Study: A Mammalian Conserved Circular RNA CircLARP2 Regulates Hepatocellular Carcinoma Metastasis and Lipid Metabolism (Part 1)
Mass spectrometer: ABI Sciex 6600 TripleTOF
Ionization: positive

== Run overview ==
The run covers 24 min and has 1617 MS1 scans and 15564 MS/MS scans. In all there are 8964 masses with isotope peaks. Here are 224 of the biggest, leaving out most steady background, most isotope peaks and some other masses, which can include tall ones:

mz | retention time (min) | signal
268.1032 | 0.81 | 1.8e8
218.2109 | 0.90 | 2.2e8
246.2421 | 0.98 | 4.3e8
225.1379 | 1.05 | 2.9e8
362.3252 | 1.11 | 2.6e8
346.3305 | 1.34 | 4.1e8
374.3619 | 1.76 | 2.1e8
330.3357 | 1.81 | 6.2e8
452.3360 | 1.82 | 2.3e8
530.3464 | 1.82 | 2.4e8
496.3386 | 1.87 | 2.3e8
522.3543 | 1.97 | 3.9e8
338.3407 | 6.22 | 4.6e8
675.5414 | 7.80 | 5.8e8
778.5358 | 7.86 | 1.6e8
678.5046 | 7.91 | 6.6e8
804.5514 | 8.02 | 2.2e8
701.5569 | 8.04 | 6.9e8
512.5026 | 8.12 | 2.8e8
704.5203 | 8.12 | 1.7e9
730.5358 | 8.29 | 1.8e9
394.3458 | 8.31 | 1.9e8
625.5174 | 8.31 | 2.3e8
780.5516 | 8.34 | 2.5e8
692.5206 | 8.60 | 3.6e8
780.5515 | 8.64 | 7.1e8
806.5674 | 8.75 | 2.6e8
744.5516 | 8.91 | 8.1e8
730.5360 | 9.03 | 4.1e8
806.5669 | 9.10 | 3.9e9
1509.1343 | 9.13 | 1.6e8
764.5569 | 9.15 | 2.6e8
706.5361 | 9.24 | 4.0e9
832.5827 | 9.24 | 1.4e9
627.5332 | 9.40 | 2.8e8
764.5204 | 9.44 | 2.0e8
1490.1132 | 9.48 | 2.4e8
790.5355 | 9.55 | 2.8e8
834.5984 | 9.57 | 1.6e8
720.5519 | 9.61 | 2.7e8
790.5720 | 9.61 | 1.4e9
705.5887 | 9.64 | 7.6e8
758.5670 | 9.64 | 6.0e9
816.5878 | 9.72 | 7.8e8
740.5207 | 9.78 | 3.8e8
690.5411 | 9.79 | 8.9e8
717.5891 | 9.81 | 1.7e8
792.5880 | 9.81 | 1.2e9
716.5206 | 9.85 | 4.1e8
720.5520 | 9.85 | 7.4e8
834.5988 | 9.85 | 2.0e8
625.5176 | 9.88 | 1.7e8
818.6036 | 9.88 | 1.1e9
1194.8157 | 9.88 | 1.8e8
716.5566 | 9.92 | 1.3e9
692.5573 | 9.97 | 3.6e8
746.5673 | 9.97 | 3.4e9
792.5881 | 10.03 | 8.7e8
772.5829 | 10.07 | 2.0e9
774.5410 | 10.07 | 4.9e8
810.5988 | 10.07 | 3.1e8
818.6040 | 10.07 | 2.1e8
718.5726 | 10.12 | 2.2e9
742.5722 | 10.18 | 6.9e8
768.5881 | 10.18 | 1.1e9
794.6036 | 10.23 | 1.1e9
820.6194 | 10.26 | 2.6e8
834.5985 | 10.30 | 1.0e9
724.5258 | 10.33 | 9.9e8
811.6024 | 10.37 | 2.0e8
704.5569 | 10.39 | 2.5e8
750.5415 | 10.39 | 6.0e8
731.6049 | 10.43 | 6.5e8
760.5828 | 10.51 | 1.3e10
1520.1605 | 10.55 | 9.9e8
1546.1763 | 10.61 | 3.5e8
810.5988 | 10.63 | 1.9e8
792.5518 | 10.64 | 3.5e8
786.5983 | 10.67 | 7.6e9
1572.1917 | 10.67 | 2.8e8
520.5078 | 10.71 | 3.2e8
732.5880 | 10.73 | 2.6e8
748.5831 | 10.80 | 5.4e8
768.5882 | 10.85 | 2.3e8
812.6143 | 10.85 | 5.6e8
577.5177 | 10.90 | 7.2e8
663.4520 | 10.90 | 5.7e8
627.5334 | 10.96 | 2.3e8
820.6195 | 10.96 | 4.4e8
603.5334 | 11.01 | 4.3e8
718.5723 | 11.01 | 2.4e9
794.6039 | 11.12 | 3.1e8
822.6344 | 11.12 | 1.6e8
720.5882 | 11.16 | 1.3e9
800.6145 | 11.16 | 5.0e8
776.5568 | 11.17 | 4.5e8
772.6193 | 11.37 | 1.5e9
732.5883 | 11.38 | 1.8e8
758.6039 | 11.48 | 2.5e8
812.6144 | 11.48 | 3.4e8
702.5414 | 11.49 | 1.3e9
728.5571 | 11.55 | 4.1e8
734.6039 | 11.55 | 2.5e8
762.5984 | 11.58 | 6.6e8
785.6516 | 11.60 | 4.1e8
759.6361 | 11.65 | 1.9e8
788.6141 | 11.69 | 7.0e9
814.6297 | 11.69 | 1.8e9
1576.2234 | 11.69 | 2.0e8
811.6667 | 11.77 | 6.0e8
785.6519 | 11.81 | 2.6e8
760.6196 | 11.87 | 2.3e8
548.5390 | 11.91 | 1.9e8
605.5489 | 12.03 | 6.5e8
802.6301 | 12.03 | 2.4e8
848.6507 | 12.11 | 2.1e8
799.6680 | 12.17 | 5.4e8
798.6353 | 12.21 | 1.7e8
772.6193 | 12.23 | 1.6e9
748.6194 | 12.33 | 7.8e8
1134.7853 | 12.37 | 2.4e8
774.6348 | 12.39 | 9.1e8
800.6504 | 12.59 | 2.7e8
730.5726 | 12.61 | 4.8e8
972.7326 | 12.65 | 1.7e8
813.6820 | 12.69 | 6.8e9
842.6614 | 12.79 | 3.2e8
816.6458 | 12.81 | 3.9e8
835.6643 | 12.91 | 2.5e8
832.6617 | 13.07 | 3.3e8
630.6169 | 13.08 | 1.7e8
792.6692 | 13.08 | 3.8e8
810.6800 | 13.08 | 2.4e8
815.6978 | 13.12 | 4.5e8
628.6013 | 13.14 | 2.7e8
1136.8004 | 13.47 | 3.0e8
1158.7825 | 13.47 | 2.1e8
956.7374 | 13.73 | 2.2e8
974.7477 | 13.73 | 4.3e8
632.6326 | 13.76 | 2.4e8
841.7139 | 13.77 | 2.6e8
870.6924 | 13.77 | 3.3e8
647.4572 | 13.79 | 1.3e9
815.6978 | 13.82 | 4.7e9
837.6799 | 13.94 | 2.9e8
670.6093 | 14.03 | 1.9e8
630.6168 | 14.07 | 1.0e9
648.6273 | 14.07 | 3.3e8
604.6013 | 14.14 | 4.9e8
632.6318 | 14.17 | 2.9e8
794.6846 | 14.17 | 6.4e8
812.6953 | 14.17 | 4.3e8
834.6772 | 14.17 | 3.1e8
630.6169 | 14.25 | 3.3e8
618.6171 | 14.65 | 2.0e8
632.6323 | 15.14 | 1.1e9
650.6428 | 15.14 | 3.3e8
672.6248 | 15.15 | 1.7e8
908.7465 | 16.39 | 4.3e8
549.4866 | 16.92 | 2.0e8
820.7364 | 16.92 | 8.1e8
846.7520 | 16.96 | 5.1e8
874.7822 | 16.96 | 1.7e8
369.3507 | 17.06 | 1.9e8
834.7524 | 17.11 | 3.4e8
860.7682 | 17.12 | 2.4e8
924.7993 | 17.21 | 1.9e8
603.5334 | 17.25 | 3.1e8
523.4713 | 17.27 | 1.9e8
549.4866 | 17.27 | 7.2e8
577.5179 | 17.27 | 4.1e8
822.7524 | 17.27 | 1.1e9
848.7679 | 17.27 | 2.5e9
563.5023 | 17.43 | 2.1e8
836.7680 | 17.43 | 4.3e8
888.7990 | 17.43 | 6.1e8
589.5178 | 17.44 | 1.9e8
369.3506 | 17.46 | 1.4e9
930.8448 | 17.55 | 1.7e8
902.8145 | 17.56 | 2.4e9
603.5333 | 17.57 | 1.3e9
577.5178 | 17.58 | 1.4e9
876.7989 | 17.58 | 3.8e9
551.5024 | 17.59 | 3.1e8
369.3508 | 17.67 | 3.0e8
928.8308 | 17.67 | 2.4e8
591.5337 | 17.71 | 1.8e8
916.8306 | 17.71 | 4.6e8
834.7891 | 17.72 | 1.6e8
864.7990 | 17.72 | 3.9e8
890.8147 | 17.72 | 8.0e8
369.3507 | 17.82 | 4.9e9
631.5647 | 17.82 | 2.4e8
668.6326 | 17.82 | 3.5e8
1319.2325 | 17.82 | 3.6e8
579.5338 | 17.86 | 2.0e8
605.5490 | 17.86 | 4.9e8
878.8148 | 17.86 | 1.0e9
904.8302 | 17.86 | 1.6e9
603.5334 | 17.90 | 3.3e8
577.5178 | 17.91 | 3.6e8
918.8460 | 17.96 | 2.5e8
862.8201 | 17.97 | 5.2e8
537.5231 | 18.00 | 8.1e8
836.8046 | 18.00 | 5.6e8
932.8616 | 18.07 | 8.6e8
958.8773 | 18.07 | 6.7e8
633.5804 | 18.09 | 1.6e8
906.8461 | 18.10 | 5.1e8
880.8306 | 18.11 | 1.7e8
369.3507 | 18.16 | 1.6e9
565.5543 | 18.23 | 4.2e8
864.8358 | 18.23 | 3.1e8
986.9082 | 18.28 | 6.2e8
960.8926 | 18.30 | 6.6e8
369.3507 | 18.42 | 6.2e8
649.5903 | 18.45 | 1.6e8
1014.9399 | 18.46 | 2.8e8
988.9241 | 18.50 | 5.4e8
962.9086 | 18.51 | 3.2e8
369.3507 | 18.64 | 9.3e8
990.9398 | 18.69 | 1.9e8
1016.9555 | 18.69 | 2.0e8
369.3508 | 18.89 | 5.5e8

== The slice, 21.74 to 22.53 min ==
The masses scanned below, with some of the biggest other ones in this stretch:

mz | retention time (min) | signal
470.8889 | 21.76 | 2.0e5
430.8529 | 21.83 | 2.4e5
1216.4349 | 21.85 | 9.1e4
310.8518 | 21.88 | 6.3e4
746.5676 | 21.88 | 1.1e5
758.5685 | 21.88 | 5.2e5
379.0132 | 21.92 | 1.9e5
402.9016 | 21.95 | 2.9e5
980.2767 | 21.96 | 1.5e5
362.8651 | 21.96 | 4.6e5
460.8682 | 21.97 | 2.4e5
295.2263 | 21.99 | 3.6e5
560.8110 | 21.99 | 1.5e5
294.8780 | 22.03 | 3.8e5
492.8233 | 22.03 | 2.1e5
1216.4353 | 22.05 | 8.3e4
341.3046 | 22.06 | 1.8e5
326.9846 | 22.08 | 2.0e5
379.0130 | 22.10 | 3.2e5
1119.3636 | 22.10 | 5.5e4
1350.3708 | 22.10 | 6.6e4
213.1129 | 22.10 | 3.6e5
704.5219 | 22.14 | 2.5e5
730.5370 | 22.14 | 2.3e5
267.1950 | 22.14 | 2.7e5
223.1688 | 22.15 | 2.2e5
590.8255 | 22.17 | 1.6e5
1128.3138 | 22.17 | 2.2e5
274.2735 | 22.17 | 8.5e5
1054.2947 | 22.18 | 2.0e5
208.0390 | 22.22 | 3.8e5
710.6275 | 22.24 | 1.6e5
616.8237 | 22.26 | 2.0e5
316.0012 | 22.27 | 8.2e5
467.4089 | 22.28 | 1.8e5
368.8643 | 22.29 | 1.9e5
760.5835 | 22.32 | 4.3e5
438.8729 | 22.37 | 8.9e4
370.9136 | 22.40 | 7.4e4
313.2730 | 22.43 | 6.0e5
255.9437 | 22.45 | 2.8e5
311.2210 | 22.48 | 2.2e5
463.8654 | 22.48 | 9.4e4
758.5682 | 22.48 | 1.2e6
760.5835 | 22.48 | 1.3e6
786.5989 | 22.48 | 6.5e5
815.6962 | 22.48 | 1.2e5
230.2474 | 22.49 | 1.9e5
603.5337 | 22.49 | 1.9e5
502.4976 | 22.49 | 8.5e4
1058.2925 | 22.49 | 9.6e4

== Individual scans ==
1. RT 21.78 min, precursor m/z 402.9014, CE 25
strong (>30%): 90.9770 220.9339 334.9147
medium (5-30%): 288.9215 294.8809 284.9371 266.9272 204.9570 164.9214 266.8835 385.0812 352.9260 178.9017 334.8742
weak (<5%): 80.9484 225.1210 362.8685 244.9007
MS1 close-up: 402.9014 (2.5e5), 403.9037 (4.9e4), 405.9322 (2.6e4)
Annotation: Likely inorganic or metal-containing ion. Estimated probability 0.80.

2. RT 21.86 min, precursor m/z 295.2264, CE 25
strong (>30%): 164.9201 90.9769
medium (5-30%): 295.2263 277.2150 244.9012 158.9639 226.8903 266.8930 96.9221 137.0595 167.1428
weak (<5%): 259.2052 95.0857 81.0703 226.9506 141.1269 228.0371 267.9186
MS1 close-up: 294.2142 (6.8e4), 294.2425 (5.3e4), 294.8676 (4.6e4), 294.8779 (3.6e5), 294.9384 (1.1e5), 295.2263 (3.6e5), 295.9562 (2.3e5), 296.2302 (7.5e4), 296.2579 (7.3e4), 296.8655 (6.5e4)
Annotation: Best ion formula, uncertain: C18H31O3+. This scan alone may not settle the call. Much of the strong signal is not assigned to this ion. The spectrum may be mixed.

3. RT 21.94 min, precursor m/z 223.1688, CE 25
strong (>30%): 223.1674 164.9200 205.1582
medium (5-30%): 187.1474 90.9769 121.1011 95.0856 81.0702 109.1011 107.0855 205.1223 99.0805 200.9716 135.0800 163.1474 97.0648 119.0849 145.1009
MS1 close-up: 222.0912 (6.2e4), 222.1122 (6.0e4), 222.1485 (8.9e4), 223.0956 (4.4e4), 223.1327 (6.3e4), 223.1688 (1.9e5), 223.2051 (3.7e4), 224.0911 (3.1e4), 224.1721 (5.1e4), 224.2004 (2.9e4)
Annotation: Neutral losses: H2O to 205.1582, 2 H2O to 187.1474, C2H4O2 to 163.1474. Small ions: 121.1011 C9H13+, 109.1011 C8H13+, 107.0855 C8H11+, 99.0805 C6H11O+, 97.0648 C6H9O+, 95.0856 C7H11+, 81.0702 C6H9+.

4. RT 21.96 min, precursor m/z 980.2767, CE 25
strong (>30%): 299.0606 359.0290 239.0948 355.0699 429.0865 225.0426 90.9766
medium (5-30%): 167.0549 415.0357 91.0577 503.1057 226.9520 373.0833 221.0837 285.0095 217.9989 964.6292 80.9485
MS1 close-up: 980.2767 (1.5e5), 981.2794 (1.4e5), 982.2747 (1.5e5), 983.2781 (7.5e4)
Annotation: Likely siloxane background ion. Estimated probability 0.95.

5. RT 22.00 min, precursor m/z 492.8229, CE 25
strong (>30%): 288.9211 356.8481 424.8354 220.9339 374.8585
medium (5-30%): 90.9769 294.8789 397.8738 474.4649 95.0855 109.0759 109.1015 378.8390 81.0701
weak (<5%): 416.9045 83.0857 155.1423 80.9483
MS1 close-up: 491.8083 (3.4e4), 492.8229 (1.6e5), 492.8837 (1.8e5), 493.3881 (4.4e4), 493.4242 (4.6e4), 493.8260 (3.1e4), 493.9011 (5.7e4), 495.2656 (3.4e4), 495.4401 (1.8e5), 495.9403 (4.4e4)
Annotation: Likely inorganic or metal-containing ion. Estimated probability 0.80. The spectrum may be mixed.

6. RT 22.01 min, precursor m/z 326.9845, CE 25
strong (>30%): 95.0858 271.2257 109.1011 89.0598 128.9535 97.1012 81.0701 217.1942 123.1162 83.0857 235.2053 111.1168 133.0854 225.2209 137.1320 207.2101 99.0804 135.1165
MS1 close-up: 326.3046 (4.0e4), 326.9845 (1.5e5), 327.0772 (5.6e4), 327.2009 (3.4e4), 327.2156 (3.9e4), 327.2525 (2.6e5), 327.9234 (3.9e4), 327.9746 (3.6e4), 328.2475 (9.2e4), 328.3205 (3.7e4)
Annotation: Small ions: 111.1168 C8H15+, 109.1011 C8H13+, 99.0804 C6H11O+, 97.1012 C7H13+, 95.0858 C7H11+, 89.0598 C4H9O2+, 83.0857 C6H11+, 81.0701 C6H9+. The spectrum may be mixed.

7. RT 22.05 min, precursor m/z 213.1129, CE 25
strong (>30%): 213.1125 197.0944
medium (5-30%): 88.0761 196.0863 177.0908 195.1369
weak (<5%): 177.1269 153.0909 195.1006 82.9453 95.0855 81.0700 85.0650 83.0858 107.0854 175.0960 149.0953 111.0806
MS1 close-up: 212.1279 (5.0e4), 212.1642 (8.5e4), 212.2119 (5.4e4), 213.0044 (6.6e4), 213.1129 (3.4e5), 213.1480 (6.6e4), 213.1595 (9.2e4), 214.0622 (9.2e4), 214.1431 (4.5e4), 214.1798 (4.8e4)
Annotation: Likely formula C12H12N4 ([M+H]+, ion C12H13N4+). Estimated probability 0.85.
Structure candidates for C12H12N4 [M+H]+, most likely first: 0.12 carbazole-3,6,9-triamine, Nc1ccc2c(c1)c1cc(N)ccc1n2N; 0.10 carbazole-2,7,9-triamine, Nc1ccc2c3ccc(N)cc3n(N)c2c1; 0.05 5,10-dihydrophenazine-2,8-diamine, Nc1ccc2c(c1)Nc1cc(N)ccc1N2; 0.05 biphenylene-2,3,6,7-tetramine, Nc1cc2c(cc1N)-c1cc(N)c(N)cc1-2; 0.68 not listed
Peak formulas, by exact mass: 213.1125 precursor; 197.0944 C12H11N3+•; 196.0863 C12H10N3+; 107.0854 C8H11+; 81.0700 C6H9+

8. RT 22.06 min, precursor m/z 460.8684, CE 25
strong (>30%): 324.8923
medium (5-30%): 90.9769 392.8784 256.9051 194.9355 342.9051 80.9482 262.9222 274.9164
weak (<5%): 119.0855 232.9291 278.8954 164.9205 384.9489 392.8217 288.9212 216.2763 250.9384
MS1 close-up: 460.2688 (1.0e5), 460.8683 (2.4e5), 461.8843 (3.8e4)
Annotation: Likely inorganic or metal-containing ion. Estimated probability 0.80.

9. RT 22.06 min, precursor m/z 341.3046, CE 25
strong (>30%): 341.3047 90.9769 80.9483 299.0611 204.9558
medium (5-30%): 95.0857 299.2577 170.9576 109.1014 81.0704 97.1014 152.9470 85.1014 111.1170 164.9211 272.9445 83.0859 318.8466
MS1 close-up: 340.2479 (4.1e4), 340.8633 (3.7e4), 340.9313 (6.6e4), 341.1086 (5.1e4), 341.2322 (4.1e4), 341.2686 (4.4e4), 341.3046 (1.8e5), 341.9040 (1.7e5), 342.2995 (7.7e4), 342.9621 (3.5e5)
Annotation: Best ion formula, uncertain: C21H41O3+. This scan alone may not settle the call. Much of the strong signal is not assigned to this ion. The spectrum may be mixed.

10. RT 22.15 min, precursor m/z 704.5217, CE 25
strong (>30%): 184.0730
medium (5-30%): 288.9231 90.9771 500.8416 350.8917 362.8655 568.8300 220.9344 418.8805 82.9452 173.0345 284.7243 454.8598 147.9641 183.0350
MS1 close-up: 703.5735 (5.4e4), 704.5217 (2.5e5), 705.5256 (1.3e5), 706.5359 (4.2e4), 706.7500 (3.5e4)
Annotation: [M+H]+ of PC 30:1, C38H74NO8P (rule-based lipid annotation).
Peak formulas, by exact mass: 184.0730 C5H15NO4P+

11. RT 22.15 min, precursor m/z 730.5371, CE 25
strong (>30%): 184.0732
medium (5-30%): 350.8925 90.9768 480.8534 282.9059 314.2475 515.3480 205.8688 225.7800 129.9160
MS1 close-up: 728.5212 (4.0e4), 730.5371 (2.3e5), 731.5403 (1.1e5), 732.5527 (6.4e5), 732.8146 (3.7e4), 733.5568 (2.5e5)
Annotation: [M+H]+ of PC 32:2, C40H76NO8P (rule-based lipid annotation).
Peak formulas, by exact mass: 314.2475 C21H32NO+; 184.0732 C5H15NO4P+

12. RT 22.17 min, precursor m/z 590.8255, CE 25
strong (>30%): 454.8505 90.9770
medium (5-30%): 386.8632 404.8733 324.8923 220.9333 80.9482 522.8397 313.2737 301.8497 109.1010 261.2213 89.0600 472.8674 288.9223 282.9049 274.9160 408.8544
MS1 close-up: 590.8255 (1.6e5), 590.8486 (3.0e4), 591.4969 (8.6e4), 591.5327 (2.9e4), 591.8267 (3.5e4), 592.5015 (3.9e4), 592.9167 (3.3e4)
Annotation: Likely inorganic or metal-containing ion. Estimated probability 0.65.

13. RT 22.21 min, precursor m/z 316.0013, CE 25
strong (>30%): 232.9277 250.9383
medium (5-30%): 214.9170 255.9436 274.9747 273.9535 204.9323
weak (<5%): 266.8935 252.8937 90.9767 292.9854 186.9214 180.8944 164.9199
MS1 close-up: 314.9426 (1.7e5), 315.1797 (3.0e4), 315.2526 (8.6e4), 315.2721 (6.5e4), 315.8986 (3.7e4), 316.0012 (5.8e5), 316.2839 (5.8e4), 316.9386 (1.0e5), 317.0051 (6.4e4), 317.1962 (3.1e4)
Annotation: Likely inorganic or metal-containing ion. Estimated probability 0.80.

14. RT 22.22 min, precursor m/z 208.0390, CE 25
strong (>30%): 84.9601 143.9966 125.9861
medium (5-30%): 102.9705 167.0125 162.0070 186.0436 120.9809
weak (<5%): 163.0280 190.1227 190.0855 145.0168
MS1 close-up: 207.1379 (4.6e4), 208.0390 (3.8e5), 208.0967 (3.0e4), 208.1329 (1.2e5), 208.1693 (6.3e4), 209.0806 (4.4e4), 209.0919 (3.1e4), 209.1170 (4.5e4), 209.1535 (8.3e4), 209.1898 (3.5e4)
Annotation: Likely calcium adduct ion: CaC7H10N3O2+. Estimated probability 0.80.

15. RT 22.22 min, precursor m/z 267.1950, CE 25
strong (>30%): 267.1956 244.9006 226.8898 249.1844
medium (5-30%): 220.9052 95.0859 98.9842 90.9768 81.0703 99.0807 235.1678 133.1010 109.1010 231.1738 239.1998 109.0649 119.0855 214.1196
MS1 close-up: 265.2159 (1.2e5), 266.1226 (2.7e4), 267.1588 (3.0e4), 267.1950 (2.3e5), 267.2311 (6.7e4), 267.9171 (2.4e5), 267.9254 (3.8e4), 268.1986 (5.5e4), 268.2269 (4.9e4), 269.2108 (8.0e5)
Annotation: The ion is C16H27O3+. Estimated probability 0.94.
Peak formulas, by exact mass: 267.1956 precursor; 249.1844 C16H25O2+; 239.1998 C15H27O2+; 231.1738 C16H23O+; 133.1010 C10H13+; 119.0855 C9H11+; 109.1010 C8H13+; 109.0649 C7H9O+; 99.0807 C6H11O+; 95.0859 C7H11+; 81.0703 C6H9+

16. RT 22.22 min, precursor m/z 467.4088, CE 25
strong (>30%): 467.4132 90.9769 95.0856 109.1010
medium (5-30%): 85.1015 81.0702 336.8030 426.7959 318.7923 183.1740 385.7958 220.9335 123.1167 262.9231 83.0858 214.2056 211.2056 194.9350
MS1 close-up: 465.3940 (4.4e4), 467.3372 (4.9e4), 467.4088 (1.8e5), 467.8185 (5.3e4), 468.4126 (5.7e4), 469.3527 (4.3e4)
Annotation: Small ions: 123.1167 C9H15+, 109.1010 C8H13+, 95.0856 C7H11+, 85.1015 C6H13+, 83.0858 C6H11+, 81.0702 C6H9+.

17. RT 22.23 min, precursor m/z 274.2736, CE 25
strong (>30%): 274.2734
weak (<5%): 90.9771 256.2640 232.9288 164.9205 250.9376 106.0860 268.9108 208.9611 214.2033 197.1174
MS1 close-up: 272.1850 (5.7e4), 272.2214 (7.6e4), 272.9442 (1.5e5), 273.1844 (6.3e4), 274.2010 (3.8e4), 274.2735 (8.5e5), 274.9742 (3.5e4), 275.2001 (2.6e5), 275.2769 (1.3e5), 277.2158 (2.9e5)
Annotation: The ion is C16H36NO2+.

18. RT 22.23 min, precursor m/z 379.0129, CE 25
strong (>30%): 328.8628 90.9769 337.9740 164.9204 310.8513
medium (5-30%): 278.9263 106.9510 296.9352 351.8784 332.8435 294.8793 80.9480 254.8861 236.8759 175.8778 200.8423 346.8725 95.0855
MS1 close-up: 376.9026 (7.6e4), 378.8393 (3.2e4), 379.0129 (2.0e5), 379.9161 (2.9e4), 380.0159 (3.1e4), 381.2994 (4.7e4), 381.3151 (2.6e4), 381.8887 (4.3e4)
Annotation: Likely inorganic or metal-containing ion. Estimated probability 0.80.

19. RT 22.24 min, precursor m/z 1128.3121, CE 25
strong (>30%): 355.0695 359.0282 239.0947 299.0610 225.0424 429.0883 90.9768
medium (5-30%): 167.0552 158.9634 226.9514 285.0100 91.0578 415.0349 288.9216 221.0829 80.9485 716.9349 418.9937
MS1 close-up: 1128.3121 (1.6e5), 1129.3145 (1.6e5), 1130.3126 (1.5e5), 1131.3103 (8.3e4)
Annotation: Likely siloxane background ion. Estimated probability 0.95.

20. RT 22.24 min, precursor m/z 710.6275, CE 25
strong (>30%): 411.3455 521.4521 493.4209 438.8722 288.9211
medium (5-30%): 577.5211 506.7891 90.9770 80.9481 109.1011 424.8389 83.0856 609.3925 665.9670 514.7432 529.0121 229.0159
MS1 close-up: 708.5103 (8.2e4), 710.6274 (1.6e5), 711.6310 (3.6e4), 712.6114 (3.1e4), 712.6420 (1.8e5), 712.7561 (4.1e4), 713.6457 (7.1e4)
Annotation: The ion is C43H84NO6+.

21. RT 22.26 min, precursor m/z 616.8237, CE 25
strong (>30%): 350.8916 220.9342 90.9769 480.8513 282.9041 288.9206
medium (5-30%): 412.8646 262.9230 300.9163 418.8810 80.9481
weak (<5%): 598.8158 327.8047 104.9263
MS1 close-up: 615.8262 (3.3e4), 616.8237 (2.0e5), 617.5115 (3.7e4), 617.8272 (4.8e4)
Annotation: Likely inorganic or metal-containing ion. Estimated probability 0.80.

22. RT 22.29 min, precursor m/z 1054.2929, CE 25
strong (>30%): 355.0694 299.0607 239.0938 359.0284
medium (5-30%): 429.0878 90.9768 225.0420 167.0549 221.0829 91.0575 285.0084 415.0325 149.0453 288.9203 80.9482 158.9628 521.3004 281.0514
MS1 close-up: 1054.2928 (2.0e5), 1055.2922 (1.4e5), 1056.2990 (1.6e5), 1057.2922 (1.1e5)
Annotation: Likely siloxane background ion. Estimated probability 0.95.

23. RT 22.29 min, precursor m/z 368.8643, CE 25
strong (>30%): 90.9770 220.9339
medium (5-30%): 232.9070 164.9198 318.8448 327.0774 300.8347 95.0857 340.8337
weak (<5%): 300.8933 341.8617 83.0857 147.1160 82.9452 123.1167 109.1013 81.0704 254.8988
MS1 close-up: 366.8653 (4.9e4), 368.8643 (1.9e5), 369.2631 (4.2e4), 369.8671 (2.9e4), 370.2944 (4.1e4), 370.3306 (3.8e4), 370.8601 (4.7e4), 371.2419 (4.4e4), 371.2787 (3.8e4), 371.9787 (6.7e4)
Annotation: Likely inorganic or metal-containing ion. Estimated probability 0.80.

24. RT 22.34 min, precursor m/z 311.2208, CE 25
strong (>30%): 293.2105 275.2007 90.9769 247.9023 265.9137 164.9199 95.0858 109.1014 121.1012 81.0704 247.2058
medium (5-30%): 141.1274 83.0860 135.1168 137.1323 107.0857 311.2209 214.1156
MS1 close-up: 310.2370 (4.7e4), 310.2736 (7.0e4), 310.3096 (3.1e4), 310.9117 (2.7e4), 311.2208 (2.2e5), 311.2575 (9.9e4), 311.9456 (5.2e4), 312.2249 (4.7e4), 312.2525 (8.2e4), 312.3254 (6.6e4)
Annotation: The ion is C18H31O4+. Estimated probability 0.96.
Peak formulas, by exact mass: 311.2209 precursor; 293.2105 C18H29O3+; 275.2007 C18H27O2+; 247.2058 C17H27O+; 141.1274 C9H17O+; 137.1323 C10H17+; 135.1168 C10H15+; 121.1012 C9H13+; 109.1014 C8H13+; 107.0857 C8H11+; 95.0858 C7H11+; 83.0860 C6H11+; 81.0704 C6H9+

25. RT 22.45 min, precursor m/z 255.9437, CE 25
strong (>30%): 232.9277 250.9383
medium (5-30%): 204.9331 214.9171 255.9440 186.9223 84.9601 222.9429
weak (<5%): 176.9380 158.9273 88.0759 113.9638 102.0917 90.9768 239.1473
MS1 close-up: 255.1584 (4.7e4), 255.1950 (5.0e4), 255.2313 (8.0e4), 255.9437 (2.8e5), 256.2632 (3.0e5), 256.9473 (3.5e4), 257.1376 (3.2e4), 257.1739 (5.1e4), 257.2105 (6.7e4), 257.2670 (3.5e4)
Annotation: Likely inorganic or metal-containing ion. Estimated probability 0.80. The spectrum may be mixed.

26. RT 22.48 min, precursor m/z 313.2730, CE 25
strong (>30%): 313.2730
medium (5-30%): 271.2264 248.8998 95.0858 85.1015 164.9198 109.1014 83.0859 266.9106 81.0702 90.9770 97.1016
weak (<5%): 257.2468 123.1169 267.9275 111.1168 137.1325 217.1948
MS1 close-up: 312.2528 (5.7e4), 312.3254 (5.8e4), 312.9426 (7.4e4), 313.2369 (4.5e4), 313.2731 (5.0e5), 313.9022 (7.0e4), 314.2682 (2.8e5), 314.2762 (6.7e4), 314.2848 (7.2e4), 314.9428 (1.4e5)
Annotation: Probably MG 16:0, C19H38O4, as [M+H-H2O]+. Estimated probability 0.72.
Peak formulas, by exact mass: 313.2730 precursor; 271.2264 C16H31O3+; 257.2468 C16H33O2+; 217.1948 C16H25+; 137.1325 C10H17+; 123.1169 C9H15+; 111.1168 C8H15+; 109.1014 C8H13+; 97.1016 C7H13+; 95.0858 C7H11+; 85.1015 C6H13+; 83.0859 C6H11+; 81.0702 C6H9+

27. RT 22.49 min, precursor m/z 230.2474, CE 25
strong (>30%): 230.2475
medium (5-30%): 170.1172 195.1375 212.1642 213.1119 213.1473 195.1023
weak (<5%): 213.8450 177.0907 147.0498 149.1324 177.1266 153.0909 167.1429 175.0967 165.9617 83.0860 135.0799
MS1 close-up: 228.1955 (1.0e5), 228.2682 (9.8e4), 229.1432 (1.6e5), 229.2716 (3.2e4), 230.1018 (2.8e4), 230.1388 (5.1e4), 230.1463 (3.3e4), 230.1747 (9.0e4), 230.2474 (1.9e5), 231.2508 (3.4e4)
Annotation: Best ion formula, uncertain: C14H32NO+. The call may need more than this one scan. The spectrum may be mixed.

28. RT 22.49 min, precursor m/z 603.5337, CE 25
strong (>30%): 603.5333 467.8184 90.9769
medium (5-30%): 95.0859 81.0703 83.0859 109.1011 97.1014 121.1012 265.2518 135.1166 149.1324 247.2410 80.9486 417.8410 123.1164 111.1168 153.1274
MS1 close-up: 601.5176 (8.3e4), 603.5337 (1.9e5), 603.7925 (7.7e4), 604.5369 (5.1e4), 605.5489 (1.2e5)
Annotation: Best ion formula, uncertain: C39H71O4+. Estimated probability 0.74.
Peak formulas, by exact mass: 603.5333 precursor; 265.2518 C18H33O+; 153.1274 C10H17O+; 149.1324 C11H17+; 135.1166 C10H15+; 123.1164 C9H15+; 121.1012 C9H13+; 111.1168 C8H15+; 109.1011 C8H13+; 97.1014 C7H13+; 95.0859 C7H11+; 83.0859 C6H11+; 81.0703 C6H9+

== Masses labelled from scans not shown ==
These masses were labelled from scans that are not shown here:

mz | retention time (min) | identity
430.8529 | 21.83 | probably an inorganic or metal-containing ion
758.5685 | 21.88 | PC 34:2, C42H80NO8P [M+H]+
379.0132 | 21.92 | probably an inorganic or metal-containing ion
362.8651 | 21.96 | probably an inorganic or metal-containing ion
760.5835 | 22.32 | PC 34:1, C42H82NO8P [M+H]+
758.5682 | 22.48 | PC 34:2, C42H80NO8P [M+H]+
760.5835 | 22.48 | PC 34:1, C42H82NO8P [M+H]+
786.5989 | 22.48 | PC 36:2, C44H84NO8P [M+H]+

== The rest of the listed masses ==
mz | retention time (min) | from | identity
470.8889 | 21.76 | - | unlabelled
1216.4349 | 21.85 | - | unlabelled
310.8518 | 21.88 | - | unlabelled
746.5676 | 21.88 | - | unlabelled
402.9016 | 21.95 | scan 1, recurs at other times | probably an inorganic or metal-containing ion (perhaps background, or a peak's tail)
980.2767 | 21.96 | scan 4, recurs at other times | probably a siloxane background ion (perhaps background, or a peak's tail)
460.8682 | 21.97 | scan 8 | probably an inorganic or metal-containing ion
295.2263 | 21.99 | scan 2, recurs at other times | tentatively C18H31O3+ (the spectrum may be mixed) (perhaps background, or a peak's tail)
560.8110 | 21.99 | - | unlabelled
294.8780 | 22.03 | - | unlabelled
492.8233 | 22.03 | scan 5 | probably an inorganic or metal-containing ion
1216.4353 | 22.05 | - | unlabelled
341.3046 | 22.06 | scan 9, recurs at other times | tentatively C21H41O3+ (the spectrum may be mixed) (perhaps background, or a peak's tail)
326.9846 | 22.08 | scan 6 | unlabelled
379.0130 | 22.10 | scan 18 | probably an inorganic or metal-containing ion
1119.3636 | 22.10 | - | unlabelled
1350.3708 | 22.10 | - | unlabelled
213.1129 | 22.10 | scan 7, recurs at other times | probably C12H12N4 [M+H]+ (perhaps background, or a peak's tail)
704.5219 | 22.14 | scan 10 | PC 30:1, C38H74NO8P [M+H]+
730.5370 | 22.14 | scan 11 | PC 32:2, C40H76NO8P [M+H]+
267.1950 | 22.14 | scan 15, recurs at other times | C16H27O3+ (perhaps background, or a peak's tail)
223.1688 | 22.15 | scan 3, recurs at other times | unlabelled (perhaps background, or a peak's tail)
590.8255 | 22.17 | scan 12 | probably an inorganic or metal-containing ion
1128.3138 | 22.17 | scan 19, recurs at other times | probably a siloxane background ion (perhaps background, or a peak's tail)
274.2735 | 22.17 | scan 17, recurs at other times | probably C16H36NO2+ (perhaps background, or a peak's tail)
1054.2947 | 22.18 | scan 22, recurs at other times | probably a siloxane background ion (perhaps background, or a peak's tail)
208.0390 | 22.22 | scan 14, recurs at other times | probably a calcium adduct ion (perhaps background, or a peak's tail)
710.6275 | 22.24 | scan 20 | probably C43H84NO6+
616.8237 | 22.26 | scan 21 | probably an inorganic or metal-containing ion
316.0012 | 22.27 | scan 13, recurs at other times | probably an inorganic or metal-containing ion (perhaps background, or a peak's tail)
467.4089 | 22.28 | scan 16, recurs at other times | unlabelled (perhaps background, or a peak's tail)
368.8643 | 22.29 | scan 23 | probably an inorganic or metal-containing ion
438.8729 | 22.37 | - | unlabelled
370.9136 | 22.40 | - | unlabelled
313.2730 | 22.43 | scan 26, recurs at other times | likely MG 16:0, C19H38O4 [M+H-H2O]+ (perhaps background, or a peak's tail)
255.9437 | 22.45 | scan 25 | probably an inorganic or metal-containing ion
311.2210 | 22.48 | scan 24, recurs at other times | C18H31O4+ (perhaps background, or a peak's tail)
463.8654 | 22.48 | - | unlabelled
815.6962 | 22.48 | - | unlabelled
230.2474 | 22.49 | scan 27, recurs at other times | tentatively C14H32NO+ (the spectrum may be mixed) (perhaps background, or a peak's tail)
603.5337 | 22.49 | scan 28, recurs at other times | tentatively C39H71O4+ (perhaps background, or a peak's tail)
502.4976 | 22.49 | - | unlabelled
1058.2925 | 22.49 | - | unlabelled